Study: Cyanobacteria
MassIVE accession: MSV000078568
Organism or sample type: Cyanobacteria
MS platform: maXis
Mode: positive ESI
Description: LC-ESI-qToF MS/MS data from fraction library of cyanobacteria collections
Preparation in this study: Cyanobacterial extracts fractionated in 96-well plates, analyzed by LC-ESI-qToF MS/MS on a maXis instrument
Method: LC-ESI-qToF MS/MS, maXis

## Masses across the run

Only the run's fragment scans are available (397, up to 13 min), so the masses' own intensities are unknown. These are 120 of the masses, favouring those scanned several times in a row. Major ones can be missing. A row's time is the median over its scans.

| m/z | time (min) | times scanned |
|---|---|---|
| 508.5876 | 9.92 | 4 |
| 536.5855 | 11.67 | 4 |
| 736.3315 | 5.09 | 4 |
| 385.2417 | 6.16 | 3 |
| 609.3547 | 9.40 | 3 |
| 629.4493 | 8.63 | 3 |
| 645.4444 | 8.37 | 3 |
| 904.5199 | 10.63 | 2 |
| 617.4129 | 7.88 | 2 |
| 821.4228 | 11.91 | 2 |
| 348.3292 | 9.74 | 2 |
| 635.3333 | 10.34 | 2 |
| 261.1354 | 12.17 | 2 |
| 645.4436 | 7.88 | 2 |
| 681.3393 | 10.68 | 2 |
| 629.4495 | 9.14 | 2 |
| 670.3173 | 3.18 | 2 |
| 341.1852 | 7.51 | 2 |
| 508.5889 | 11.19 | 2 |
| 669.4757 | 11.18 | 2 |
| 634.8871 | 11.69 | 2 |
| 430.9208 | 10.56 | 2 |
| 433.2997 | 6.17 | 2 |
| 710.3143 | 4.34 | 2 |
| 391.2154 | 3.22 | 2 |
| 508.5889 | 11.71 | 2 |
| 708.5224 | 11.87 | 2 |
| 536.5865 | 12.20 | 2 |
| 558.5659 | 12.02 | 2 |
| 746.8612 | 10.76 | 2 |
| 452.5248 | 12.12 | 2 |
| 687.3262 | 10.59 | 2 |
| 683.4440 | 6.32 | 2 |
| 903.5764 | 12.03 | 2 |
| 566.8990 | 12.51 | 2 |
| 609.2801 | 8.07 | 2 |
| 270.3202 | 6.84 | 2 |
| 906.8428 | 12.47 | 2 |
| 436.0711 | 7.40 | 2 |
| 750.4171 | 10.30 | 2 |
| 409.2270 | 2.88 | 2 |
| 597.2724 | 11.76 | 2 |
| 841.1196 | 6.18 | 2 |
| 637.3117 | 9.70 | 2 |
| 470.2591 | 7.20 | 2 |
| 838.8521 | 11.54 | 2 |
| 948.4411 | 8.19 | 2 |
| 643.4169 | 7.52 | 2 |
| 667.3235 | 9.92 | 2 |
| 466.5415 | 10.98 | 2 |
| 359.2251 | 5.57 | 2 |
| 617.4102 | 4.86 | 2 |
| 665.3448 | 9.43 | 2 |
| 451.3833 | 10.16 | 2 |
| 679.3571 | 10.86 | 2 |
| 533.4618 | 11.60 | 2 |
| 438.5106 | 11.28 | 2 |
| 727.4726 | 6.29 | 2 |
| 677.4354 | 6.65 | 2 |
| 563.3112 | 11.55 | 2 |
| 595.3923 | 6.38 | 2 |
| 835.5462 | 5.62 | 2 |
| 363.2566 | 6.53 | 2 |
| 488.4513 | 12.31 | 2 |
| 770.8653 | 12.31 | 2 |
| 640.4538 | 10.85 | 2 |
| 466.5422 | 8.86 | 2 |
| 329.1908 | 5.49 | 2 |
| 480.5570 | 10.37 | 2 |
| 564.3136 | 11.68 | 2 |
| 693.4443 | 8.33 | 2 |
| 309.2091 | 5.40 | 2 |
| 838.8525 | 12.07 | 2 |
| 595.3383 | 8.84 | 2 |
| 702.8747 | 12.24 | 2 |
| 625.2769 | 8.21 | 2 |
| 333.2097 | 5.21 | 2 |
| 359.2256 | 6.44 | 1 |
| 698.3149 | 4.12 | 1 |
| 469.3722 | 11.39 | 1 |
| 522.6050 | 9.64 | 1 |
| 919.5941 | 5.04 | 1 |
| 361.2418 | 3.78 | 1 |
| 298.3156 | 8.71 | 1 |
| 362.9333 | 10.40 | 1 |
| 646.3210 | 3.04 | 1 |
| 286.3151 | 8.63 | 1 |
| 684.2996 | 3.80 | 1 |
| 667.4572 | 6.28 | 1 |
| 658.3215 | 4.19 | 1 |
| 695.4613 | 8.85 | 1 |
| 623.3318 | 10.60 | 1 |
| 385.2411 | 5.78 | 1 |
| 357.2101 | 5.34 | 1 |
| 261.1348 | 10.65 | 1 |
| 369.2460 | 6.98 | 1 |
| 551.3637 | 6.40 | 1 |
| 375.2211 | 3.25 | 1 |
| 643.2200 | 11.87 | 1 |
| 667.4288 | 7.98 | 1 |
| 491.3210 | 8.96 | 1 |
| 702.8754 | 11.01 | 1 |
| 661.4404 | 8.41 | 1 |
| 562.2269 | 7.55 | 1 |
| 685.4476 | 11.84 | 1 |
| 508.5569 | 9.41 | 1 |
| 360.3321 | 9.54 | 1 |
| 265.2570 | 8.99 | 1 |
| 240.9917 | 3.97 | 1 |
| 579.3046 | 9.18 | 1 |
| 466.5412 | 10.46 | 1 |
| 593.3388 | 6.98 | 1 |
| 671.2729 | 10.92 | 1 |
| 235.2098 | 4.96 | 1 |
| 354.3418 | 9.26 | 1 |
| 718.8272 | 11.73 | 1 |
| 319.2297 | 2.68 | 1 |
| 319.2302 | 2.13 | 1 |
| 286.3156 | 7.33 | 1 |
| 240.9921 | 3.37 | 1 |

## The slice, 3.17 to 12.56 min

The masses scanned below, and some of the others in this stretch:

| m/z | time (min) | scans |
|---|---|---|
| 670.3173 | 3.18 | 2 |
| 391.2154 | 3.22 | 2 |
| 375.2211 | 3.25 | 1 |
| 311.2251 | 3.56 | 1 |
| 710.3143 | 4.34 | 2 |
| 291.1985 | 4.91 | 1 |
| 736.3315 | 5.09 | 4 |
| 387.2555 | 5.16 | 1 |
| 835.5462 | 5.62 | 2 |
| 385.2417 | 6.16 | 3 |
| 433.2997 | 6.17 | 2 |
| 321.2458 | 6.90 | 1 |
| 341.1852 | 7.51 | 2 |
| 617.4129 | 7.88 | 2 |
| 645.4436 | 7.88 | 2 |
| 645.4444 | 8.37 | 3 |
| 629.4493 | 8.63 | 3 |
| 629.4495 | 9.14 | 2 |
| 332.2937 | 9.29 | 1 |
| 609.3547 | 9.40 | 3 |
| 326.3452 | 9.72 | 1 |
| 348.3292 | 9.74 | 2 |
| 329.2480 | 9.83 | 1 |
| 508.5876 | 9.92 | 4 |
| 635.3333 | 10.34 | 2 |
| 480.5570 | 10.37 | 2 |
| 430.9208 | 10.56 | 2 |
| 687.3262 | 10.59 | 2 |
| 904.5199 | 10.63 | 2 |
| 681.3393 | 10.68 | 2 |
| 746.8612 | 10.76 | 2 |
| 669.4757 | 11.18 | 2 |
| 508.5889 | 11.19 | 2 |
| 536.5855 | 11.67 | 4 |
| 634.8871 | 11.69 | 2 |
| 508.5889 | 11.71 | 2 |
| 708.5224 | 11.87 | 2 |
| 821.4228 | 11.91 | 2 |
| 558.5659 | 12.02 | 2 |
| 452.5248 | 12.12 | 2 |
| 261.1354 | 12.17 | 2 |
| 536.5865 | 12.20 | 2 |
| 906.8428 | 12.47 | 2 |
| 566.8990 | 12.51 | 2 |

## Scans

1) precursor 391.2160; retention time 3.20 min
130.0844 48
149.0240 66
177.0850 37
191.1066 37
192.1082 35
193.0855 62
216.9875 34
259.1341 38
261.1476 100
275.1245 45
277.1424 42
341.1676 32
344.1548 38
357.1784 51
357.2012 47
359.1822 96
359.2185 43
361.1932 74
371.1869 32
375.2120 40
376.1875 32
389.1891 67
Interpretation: Best ion formula, uncertain: C22H31O6+. A better scan would help confirm this.

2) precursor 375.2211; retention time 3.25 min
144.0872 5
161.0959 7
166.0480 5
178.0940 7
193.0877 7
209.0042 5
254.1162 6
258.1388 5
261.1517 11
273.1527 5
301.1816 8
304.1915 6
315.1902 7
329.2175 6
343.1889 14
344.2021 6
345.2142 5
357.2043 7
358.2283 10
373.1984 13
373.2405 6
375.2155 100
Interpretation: Best ion formula, uncertain: C22H31O5+. A better scan would help confirm this.

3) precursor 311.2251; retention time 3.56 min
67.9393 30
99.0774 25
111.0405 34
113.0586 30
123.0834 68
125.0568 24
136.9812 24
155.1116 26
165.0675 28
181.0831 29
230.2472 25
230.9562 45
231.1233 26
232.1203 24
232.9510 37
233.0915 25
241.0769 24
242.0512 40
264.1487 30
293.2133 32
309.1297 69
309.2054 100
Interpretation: Best ion formula, uncertain: C18H31O4+. A better scan would help confirm this.

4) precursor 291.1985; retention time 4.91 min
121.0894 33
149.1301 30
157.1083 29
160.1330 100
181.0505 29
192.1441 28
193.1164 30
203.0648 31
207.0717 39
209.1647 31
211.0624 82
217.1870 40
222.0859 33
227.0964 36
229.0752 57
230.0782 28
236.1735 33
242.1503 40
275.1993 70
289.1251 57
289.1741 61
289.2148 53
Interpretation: Best ion formula, uncertain: C18H27O3+. A better scan would help confirm this.

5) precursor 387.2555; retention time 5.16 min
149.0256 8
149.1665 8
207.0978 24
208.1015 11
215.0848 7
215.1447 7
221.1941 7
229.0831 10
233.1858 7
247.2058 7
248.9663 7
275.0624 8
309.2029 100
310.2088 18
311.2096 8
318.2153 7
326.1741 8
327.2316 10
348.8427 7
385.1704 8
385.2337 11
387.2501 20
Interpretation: Likely formula C22H36O4 ([M+Na]+, ion C22H36NaO4+). A better scan would help confirm this. Estimated probability 0.83.
Annotated peaks:
  207.0978 = C10H16NaO3+
  215.1447 = C15H19O+
  229.0831 = C12H14NaO3+
  233.1858 = C14H26NaO+
  309.2029 = C16H30NaO4+
  387.2501 = precursor

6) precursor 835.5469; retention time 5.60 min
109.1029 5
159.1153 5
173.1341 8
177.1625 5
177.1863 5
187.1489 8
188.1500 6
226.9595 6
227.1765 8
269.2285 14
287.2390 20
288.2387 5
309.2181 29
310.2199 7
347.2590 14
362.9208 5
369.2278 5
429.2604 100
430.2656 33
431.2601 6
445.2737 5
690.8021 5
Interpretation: Best ion formula, uncertain: C47H80O10P+.
Annotated peaks:
  109.1029 = C8H13+
  159.1153 = C12H15+
  173.1341 = C13H17+
  177.1625 = C13H21+
  187.1489 = C14H19+
  226.9595 = C4H4O9P+
  269.2285 = C20H29+
  287.2390 = C20H31O+
  347.2590 = C22H35O3+
  369.2278 = C20H33O6+

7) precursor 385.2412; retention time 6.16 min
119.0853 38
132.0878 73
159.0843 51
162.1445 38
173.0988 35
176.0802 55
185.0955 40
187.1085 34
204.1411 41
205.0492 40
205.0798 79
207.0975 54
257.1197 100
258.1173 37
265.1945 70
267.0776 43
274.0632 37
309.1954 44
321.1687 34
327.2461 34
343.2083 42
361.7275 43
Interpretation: Best ion formula, uncertain: C24H33O4+. A better scan would help confirm this.

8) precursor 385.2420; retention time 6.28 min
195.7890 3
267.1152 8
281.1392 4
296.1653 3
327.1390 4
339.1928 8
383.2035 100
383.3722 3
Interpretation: Best ion formula, uncertain: C24H33O4+. A better scan would help confirm this.

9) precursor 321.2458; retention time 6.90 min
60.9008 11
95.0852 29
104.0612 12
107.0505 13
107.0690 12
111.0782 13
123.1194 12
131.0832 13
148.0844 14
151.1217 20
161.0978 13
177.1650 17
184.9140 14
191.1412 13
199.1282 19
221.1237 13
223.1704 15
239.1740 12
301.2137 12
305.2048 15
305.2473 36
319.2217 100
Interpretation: Best ion formula, uncertain: C20H33O3+. A better scan would help confirm this.

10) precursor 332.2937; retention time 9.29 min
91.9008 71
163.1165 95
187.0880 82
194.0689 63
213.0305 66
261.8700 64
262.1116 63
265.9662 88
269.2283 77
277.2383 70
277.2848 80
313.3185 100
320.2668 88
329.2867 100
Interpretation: Best ion formula, uncertain: C20H39NNaO+. Another ion of the same compound would help confirm this.

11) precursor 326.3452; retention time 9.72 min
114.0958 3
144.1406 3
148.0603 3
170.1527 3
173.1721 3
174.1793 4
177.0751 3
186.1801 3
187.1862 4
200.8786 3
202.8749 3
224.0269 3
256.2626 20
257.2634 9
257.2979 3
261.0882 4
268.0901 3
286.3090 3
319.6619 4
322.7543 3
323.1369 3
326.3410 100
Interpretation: The ion is C21H44NO+. A better scan would help confirm this.

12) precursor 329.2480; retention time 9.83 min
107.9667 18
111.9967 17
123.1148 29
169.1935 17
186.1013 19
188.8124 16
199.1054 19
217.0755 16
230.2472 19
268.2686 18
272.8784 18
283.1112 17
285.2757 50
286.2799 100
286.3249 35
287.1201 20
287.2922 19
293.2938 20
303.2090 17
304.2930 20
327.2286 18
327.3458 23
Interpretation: Best ion formula, uncertain: C20H34NaO2+. Another ion of the same compound would help confirm this.

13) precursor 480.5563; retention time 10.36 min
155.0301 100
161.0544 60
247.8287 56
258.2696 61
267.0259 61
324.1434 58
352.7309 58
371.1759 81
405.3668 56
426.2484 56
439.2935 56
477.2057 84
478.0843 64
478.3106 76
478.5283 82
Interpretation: Best ion formula, uncertain: C33H70N+. A better scan would help confirm this.

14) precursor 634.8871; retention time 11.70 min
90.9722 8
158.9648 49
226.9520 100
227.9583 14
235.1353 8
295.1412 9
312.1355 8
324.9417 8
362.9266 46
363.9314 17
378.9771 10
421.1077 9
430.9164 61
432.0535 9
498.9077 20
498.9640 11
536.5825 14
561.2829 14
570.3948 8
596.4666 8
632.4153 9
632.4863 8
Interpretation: Reads as inorganic or metal-containing ion. Estimated probability 0.80.

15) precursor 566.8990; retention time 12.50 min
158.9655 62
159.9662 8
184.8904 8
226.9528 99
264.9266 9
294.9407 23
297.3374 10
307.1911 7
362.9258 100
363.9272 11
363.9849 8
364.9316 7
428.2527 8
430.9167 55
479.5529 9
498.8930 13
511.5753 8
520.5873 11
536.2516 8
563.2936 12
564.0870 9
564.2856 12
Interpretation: Reads as inorganic or metal-containing ion. Estimated probability 0.80.

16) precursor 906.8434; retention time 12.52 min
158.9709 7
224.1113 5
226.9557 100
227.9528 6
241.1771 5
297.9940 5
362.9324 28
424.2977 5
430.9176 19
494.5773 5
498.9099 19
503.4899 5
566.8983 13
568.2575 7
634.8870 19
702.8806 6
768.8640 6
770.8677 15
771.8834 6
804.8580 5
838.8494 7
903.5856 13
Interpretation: Best ion formula, uncertain: C57H112NO6+. A better scan would help confirm this. Much of the strong signal is not assigned to this ion.

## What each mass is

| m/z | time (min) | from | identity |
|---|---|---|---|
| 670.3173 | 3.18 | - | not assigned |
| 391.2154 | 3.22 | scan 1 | tentatively C22H31O6+ |
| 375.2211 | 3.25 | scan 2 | tentatively C22H31O5+ |
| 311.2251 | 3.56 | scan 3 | tentatively C18H31O4+ |
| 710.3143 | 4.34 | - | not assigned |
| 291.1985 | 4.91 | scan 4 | tentatively C18H27O3+ |
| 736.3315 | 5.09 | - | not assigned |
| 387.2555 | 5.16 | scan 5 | probably C22H36O4 [M+Na]+ |
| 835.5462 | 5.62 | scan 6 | tentatively C47H80O10P+ |
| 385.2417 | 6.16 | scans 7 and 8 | tentatively C24H33O4+ |
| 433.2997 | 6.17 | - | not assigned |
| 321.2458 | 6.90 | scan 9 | tentatively C20H33O3+ |
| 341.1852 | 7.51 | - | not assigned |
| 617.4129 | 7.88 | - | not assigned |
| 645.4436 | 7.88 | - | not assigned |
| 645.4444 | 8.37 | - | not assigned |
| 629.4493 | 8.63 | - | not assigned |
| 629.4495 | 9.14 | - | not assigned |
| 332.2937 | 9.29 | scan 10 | tentatively C20H39NNaO+ |
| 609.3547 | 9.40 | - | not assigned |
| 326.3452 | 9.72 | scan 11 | probably C21H44NO+ |
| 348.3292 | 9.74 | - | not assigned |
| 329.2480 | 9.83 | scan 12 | tentatively C20H34NaO2+ |
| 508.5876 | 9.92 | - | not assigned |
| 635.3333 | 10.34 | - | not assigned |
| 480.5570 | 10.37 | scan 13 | tentatively C33H70N+ |
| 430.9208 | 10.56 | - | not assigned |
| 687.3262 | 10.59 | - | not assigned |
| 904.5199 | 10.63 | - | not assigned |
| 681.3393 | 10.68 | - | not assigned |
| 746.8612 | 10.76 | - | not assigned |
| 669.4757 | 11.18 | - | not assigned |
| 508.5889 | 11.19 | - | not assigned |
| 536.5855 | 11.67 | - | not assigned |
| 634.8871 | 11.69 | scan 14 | probably an inorganic or metal-containing ion |
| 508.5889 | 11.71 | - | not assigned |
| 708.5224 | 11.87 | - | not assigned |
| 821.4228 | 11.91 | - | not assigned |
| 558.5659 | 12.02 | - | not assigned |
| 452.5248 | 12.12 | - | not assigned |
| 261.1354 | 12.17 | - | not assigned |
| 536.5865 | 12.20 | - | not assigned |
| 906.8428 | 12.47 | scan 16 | tentatively C57H112NO6+ (the spectrum may be mixed) |
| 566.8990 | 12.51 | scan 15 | probably an inorganic or metal-containing ion |